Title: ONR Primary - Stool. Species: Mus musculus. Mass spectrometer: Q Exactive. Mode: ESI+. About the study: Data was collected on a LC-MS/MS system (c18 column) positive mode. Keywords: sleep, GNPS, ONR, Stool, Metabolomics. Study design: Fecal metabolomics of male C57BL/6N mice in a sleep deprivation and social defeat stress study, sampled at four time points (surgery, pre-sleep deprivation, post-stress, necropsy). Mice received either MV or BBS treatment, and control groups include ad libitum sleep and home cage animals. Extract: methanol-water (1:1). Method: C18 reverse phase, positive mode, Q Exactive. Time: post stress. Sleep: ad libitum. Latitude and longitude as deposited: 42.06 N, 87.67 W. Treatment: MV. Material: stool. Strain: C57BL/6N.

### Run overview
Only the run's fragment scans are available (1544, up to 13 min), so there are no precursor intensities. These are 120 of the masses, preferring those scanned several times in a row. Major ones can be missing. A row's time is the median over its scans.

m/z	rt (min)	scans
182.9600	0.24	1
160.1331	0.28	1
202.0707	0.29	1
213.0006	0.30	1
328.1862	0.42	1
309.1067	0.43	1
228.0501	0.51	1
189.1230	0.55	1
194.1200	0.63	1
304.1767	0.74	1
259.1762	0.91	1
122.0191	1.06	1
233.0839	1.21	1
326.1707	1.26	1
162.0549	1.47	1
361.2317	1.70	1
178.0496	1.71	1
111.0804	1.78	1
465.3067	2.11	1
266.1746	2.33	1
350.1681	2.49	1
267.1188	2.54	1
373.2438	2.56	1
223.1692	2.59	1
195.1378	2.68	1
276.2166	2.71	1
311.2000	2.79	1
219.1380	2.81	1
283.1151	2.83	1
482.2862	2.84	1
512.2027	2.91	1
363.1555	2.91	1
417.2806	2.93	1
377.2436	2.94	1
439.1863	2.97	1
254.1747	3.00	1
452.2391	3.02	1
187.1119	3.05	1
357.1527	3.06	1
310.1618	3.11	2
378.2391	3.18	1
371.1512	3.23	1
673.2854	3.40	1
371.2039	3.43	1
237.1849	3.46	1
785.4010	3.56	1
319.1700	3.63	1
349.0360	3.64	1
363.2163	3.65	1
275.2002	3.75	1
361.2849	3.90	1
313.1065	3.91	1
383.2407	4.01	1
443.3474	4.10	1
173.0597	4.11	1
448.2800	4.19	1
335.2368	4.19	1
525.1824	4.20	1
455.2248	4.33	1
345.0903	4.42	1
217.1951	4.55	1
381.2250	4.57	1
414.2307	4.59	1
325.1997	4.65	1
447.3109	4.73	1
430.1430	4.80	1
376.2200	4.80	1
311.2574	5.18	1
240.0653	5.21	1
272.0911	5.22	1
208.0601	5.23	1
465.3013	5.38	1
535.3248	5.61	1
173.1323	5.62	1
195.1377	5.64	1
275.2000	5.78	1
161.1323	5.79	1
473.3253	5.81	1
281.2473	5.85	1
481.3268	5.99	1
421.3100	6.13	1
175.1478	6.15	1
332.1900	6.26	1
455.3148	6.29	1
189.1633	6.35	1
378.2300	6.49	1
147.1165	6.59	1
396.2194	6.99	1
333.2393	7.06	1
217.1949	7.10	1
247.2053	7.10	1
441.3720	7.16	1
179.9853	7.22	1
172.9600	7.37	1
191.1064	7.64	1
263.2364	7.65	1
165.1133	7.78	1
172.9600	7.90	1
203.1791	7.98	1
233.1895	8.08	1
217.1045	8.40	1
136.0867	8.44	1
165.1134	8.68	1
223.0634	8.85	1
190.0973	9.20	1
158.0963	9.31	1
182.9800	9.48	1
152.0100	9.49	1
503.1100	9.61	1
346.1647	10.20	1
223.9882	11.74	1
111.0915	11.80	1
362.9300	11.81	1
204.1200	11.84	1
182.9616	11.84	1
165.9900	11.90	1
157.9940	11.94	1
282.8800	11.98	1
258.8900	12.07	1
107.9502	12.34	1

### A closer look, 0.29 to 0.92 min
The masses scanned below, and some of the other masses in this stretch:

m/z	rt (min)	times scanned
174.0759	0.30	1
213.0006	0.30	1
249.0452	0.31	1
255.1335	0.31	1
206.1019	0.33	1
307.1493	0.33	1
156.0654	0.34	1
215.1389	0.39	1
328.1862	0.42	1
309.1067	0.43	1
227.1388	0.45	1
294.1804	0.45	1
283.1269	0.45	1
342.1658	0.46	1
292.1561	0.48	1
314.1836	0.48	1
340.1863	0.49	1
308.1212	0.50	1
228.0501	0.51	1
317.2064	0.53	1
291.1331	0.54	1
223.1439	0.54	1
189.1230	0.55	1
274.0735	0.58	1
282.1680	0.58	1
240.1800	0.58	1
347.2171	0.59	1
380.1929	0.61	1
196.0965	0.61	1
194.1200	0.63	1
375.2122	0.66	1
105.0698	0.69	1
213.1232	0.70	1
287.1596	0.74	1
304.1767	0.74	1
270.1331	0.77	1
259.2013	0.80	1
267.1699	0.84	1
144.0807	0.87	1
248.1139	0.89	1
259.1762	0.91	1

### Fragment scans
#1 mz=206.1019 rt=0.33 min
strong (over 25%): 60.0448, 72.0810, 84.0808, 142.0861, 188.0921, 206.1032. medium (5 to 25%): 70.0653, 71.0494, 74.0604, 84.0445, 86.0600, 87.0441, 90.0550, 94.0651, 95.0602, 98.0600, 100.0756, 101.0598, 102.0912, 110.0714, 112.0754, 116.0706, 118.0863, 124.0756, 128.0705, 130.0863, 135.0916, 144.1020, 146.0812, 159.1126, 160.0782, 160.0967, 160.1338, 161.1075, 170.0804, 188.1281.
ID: Likely formula C8H15NO5 ([M+H]+, ion C8H16NO5+).
Annotated peaks:
- 206.1032 C8H16NO5+ precursor
- 188.0921 C8H14NO4+ loss of H2O
- 170.0804 C8H12NO3+ loss of 2 H2O
- 160.0967 C7H14NO3+ loss of CH2O2
- 146.0812 C6H12NO3+ loss of C2H4O2
- 144.1020 C7H14NO2+ loss of CH2O3
- 142.0861 C7H12NO2+ loss of CH2O2 + H2O
- 130.0863 C6H12NO2+ loss of C2H4O3
- 128.0705 C6H10NO2+ loss of C2H6O3
- 124.0756 C7H10NO+
- 118.0863 C5H12NO2+ loss of C3H4O3
- 116.0706 C5H10NO2+ loss of C3H6O3
- 112.0754 C6H10NO+ loss of C2H6O4
- 102.0912 C5H12NO+
- 101.0598 C5H9O2+
- 100.0756 C5H10NO+
- 98.0600 C5H8NO+
- 94.0651 C6H8N+
- 90.0550 C3H8NO2+
- 87.0441 C4H7O2+
- 86.0600 C4H8NO+
- 84.0808 C5H10N+
- 84.0445 C4H6NO+
- 74.0604 C3H8NO+
- 72.0810 C4H10N+
- 71.0494 C4H7O+
- 70.0653 C4H8N+
- 60.0448 C2H6NO+

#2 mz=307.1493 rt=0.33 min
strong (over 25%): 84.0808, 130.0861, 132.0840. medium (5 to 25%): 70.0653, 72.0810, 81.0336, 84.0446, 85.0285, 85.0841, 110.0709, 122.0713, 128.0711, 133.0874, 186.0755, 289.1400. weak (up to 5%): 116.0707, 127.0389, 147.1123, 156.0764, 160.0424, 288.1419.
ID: Likely formula C12H22N2O7 ([M+H]+, ion C12H23N2O7+).
Annotated peaks:
- 289.1400 C12H21N2O6+ loss of H2O
- 186.0755 C8H12NO4+
- 147.1123 C6H15N2O2+
- 130.0861 C6H12NO2+
- 128.0711 C6H10NO2+
- 116.0707 C5H10NO2+
- 85.0285 C4H5O2+
- 84.0808 C5H10N+
- 84.0446 C4H6NO+
- 81.0336 C5H5O+
- 72.0810 C4H10N+
- 70.0653 C4H8N+

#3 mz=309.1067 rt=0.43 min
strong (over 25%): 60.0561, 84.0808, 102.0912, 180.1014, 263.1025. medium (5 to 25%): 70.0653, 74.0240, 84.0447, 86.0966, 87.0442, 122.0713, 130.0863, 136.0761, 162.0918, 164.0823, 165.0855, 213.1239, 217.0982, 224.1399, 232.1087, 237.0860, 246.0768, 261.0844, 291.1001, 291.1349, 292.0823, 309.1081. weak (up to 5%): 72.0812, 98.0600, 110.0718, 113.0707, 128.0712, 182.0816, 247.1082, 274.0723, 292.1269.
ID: Formula candidates: C14H17N2O6+, score 0.60. Top candidate: [M+H]+ of C14H16N2O6. If C14H17N2O6+: assigned ions: 292.0823 C14H14NO6+, 263.1025 C13H15N2O4+, 247.1082 C13H15N2O3+, 246.0768 C13H12NO4+, 237.0860 C11H13N2O4+, 180.1014 C10H14NO2+, 162.0918 C10H12NO+, 136.0761 C8H10NO+, 130.0863 C6H12NO2+, 102.0912 C5H12NO+, 87.0442 C4H7O2+, 86.0966 C5H12N+, 84.0808 C5H10N+, 84.0447 C4H6NO+, 74.0240 C2H4NO2+, 72.0812 C4H10N+, 70.0653 C4H8N+. Neutral losses: CH2O2 to 263.1025.

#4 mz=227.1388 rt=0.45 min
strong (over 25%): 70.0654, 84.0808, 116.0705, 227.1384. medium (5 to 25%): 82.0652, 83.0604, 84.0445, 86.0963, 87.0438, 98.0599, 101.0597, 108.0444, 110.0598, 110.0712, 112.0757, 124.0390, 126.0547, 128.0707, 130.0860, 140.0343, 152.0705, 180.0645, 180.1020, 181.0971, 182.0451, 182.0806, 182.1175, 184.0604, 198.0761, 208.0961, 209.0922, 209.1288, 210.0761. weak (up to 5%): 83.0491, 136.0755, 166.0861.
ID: Likely formula C11H18N2O3 ([M+H]+, ion C11H19N2O3+).
Annotated peaks:
- 227.1384 C11H19N2O3+ precursor
- 209.1288 C11H17N2O2+ loss of H2O
- 182.1175 C10H16NO2+ loss of CH3NO
- 182.0806 C9H12NO3+ loss of C2H7N
- 181.0971 C9H13N2O2+ loss of C2H6O
- 180.1020 C10H14NO2+ loss of CH5NO
- 166.0861 C9H12NO2+ loss of C2H7NO
- 152.0705 C8H10NO2+ loss of C3H9NO
- 140.0343 C6H6NO3+ loss of C5H13N
- 136.0755 C8H10NO+ loss of C3H9NO2
- 130.0860 C6H12NO2+ loss of C5H7NO
- 128.0707 C6H10NO2+ loss of C5H9NO
- 126.0547 C6H8NO2+
- 124.0390 C6H6NO2+
- 116.0705 C5H10NO2+
- 112.0757 C6H10NO+
- 110.0598 C6H8NO+
- 108.0444 C6H6NO+
- 101.0597 C5H9O2+
- 98.0599 C5H8NO+
- 87.0438 C4H7O2+
- 86.0963 C5H12N+
- 84.0808 C5H10N+
- 84.0445 C4H6NO+
- 83.0604 C4H7N2+
- 83.0491 C5H7O+
- 82.0652 C5H8N+
- 70.0654 C4H8N+

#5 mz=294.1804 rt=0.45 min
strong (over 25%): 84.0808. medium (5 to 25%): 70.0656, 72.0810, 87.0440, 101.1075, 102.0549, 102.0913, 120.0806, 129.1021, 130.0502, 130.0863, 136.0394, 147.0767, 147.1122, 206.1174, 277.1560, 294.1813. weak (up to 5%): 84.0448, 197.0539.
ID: Ion formula C15H24N3O3+; adduct and structure open. Class: Carboxylic acids and derivatives.
Annotated peaks:
- 294.1813 C15H24N3O3+ precursor
- 206.1174 C12H16NO2+ loss of C3H8N2O
- 147.1122 C6H15N2O2+
- 147.0767 C5H11N2O3+
- 136.0394 C7H6NO2+
- 130.0863 C6H12NO2+
- 130.0502 C5H8NO3+
- 129.1021 C6H13N2O+
- 120.0806 C8H10N+
- 102.0913 C5H12NO+
- 102.0549 C4H8NO2+
- 101.1075 C5H13N2+
- 87.0440 C4H7O2+
- 84.0808 C5H10N+
- 84.0448 C4H6NO+
- 72.0810 C4H10N+
- 70.0656 C4H8N+

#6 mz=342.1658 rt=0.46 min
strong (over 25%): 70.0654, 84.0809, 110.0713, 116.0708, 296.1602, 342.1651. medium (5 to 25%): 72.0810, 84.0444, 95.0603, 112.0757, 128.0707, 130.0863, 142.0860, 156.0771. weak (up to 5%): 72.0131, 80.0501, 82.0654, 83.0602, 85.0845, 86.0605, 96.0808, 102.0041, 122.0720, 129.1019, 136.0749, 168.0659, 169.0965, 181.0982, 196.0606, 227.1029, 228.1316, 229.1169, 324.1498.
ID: Likely formula C15H23N3O6 ([M+H]+, ion C15H24N3O6+).
Annotated peaks:
- 342.1651 C15H24N3O6+ precursor
- 296.1602 C14H22N3O4+ loss of CH2O2
- 227.1029 C10H15N2O4+
- 196.0606 C9H10NO4+
- 169.0965 C8H13N2O2+
- 168.0659 C8H10NO3+
- 156.0771 C6H10N3O2+
- 142.0860 C7H12NO2+
- 136.0749 C8H10NO+
- 130.0863 C6H12NO2+
- 129.1019 C6H13N2O+
- 128.0707 C6H10NO2+
- 122.0720 C6H8N3+
- 116.0708 C5H10NO2+
- 110.0713 C5H8N3+
- 96.0808 C6H10N+
- 95.0603 C5H7N2+
- 86.0605 C4H8NO+
- 84.0809 C5H10N+
- 84.0444 C4H6NO+
- 83.0602 C4H7N2+
- 82.0654 C5H8N+
- 80.0501 C5H6N+
- 72.0810 C4H10N+
- 70.0654 C4H8N+

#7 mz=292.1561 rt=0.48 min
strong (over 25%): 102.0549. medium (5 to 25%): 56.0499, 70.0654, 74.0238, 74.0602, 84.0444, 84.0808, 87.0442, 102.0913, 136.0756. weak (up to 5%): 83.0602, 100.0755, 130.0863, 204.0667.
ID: Formula candidates: C13H26NO4S+, score 0.11. By mass alone: 136.0756 C8H10NO+, 102.0913 C5H12NO+, 102.0549 C4H8NO2+, 87.0442 C4H7O2+, 84.0808 C5H10N+, 84.0444 C4H6NO+, 74.0602 C3H8NO+, 74.0238 C2H4NO2+, 70.0654 C4H8N+, 56.0499 C3H6N+.

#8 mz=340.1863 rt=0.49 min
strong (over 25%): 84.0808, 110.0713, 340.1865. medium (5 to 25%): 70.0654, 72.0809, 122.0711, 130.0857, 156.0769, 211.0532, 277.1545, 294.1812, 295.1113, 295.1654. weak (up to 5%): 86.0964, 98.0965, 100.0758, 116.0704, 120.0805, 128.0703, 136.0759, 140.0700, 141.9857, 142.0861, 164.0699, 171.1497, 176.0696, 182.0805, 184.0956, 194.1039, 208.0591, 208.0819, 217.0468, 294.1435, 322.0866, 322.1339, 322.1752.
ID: Tentative composition C16H26N3O5+.
Annotated peaks:
- 340.1865 C16H26N3O5+ precursor
- 322.1752 C16H24N3O4+ loss of H2O
- 295.1654 C15H23N2O4+ loss of CH3NO
- 294.1812 C15H24N3O3+ loss of CH2O2
- 294.1435 C14H20N3O4+ loss of C2H6O
- 277.1545 C15H21N2O3+ loss of CH5NO2
- 182.0805 C9H12NO3+
- 176.0696 C10H10NO2+
- 171.1497 C9H19N2O+
- 164.0699 C9H10NO2+
- 156.0769 C6H10N3O2+
- 142.0861 C7H12NO2+
- 140.0700 C7H10NO2+
- 136.0759 C8H10NO+
- 130.0857 C6H12NO2+
- 128.0703 C6H10NO2+
- 122.0711 C6H8N3+
- 120.0805 C8H10N+
- 116.0704 C5H10NO2+
- 110.0713 C5H8N3+
- 100.0758 C5H10NO+
- 98.0965 C6H12N+
- 86.0964 C5H12N+
- 84.0808 C5H10N+
- 72.0809 C4H10N+
- 70.0654 C4H8N+

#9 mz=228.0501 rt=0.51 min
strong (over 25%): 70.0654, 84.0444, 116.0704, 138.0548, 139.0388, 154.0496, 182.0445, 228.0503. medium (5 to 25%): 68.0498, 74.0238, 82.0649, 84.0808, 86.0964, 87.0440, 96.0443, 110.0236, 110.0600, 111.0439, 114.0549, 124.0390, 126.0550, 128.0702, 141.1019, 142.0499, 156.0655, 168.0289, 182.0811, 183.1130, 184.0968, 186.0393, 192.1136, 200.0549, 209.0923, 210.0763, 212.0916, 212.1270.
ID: Likely formula C9H9NO6 ([M+H]+, ion C9H10NO6+).
Annotated peaks:
- 228.0503 C9H10NO6+ precursor
- 200.0549 C8H10NO5+ loss of CO
- 186.0393 C7H8NO5+ loss of C2H2O
- 182.0445 C8H8NO4+ loss of CH2O2
- 168.0289 C7H6NO4+ loss of C2H4O2
- 156.0655 C7H10NO3+ loss of C2O3
- 154.0496 C7H8NO3+ loss of C2H2O3
- 142.0499 C6H8NO3+ loss of C3H2O3
- 139.0388 C7H7O3+ loss of C2H3NO3
- 138.0548 C7H8NO2+ loss of C2H2O4
- 128.0702 C6H10NO2+ loss of C3O4
- 126.0550 C6H8NO2+
- 124.0390 C6H6NO2+
- 114.0549 C5H8NO2+
- 111.0439 C6H7O2+
- 110.0600 C6H8NO+
- 110.0236 C5H4NO2+
- 96.0443 C5H6NO+
- 87.0440 C4H7O2+
- 84.0444 C4H6NO+
- 82.0649 C5H8N+
- 74.0238 C2H4NO2+
- 68.0498 C4H6N+

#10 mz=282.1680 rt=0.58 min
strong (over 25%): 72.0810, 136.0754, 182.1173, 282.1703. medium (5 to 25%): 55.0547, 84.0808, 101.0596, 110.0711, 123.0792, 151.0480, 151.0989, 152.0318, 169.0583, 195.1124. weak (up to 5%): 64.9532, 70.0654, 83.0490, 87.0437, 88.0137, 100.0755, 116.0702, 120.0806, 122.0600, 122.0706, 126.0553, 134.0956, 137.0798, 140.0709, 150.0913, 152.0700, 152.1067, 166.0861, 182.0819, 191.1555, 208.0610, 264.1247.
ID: By mass alone: 152.1067 C9H14NO+, 150.0913 C9H12NO+, 136.0754 C8H10NO+, 122.0706 C6H8N3+, 122.0600 C7H8NO+, 120.0806 C8H10N+, 116.0702 C5H10NO2+, 110.0711 C5H8N3+, 101.0596 C5H9O2+, 100.0755 C5H10NO+, 87.0437 C4H7O2+, 84.0808 C5H10N+, 83.0490 C5H7O+, 72.0810 C4H10N+, 70.0654 C4H8N+, 55.0547 C4H7+.

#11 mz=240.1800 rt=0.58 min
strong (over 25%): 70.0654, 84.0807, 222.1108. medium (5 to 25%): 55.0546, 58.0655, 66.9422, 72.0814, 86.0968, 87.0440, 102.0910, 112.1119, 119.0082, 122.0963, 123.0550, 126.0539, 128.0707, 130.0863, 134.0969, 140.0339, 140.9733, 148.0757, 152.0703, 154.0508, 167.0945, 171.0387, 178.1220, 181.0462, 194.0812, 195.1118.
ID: By mass alone: 123.0550 C6H7N2O+, 86.0968 C5H12N+, 72.0814 C4H10N+, 70.0654 C4H8N+, 58.0655 C3H8N+, 55.0546 C4H7+.

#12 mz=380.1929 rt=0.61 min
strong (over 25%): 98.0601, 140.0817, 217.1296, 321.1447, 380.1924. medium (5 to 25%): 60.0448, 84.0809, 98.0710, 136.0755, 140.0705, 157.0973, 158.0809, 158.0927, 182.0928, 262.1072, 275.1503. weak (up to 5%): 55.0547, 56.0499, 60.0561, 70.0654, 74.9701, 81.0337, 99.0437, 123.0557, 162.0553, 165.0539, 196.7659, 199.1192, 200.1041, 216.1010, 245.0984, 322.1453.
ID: Formula candidates: C17H26N5O5+, score 0.12. By mass alone: 158.0809 C7H12NO3+, 157.0973 C7H13N2O2+, 140.0817 C6H10N3O+, 140.0705 C7H10NO2+, 136.0755 C8H10NO+, 123.0557 C6H7N2O+, 98.0710 C4H8N3+, 98.0601 C5H8NO+, 84.0809 C5H10N+, 81.0337 C5H5O+, 70.0654 C4H8N+, 60.0448 C2H6NO+, 55.0547 C4H7+.

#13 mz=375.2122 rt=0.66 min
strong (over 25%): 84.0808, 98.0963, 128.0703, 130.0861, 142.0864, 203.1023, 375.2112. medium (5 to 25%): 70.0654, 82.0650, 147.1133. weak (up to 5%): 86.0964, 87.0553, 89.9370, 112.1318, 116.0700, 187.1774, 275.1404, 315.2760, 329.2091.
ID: Tentative composition C17H31N2O7+. Another ion of the same compound would help confirm this.
Annotated peaks:
- 375.2112 C17H31N2O7+ precursor
- 203.1023 C8H15N2O4+
- 147.1133 C6H15N2O2+
- 142.0864 C7H12NO2+
- 130.0861 C6H12NO2+
- 128.0703 C6H10NO2+
- 98.0963 C6H12N+
- 84.0808 C5H10N+
- 82.0650 C5H8N+
- 70.0654 C4H8N+

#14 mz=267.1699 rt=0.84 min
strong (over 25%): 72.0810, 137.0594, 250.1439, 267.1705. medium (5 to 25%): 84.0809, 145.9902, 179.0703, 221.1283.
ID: Likely COc1cc(CCC(=O)NCCCCN)ccc1O (C14H22N2O3, [M+H]+).
Possible structures for C14H22N2O3 [M+H]+ (probability):
- 77% COc1cc(CCC(=O)NCCCCN)ccc1O
- 23% not listed
Annotated peaks:
- 267.1705 C14H23N2O3+ precursor
- 250.1439 C14H20NO3+ loss of NH3
- 221.1283 C12H17N2O2+ loss of C2H6O
- 179.0703 C10H11O3+ (*C(=O)CCc1ccc(O)c(OC)c1)
- 137.0594 C8H9O2+ (*Cc1ccc(O)c(OC)c1)
- 84.0809 C5H10N+
- 72.0810 C4H10N+ (*CCCCN)

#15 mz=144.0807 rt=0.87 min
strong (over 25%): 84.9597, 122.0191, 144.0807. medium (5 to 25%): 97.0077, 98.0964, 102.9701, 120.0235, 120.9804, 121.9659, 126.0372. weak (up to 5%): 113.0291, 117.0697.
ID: Tentative composition C10H10N+. The call may need more than this one scan. Much of the strong signal is not assigned to this ion.

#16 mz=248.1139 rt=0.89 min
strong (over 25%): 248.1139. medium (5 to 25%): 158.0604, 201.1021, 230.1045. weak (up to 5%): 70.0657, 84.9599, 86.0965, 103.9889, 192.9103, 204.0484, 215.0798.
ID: Tentative composition C11H14N5O2+.
Possible structures for C11H15N5O3 [M+H-H2O]+ (probability):
- 17% Galidesivir, N=c1[nH]cnc2c(C3NC(CO)C(O)C3O)c[nH]c12
- 83% not listed
Annotated peaks:
- 248.1139 C11H14N5O2+ precursor
- 230.1045 C11H12N5O+ loss of H2O
- 215.0798 C10H9N5O+•
- 70.0657 C4H8N+

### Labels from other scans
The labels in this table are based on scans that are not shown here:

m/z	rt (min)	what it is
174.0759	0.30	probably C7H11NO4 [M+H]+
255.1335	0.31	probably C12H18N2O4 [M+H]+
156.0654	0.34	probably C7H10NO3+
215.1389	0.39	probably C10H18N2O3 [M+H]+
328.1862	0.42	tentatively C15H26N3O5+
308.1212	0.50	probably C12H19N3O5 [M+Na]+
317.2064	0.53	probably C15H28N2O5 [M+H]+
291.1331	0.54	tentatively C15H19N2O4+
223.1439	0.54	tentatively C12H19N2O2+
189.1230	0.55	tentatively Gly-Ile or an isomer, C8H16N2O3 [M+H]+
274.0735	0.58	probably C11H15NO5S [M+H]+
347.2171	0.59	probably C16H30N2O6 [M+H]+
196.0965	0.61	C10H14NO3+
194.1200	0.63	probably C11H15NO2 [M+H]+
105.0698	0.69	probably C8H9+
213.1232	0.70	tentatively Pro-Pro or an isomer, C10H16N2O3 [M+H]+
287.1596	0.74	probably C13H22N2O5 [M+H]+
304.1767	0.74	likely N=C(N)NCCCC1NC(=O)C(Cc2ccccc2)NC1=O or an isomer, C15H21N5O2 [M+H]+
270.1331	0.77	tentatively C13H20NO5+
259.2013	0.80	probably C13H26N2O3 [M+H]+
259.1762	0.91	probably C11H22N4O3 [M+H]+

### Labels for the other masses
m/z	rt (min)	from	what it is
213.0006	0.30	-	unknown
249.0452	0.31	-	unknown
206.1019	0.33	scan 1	probably C8H15NO5 [M+H]+
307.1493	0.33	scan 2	probably C12H22N2O7 [M+H]+
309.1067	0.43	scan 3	unknown
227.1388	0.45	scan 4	probably C11H18N2O3 [M+H]+
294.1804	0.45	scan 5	C15H24N3O3+
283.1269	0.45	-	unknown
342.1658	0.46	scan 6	probably C15H23N3O6 [M+H]+
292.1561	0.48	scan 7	unknown
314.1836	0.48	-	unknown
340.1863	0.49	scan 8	tentatively C16H26N3O5+
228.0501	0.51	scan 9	probably C9H9NO6 [M+H]+
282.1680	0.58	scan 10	unknown
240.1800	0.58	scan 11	unknown
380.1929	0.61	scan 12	unknown
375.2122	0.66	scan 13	tentatively C17H31N2O7+
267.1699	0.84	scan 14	likely COc1cc(CCC(=O)NCCCCN)ccc1O, C14H22N2O3 [M+H]+
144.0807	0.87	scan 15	tentatively C10H10N+ (the spectrum may be mixed)
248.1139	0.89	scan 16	tentatively C11H14N5O2+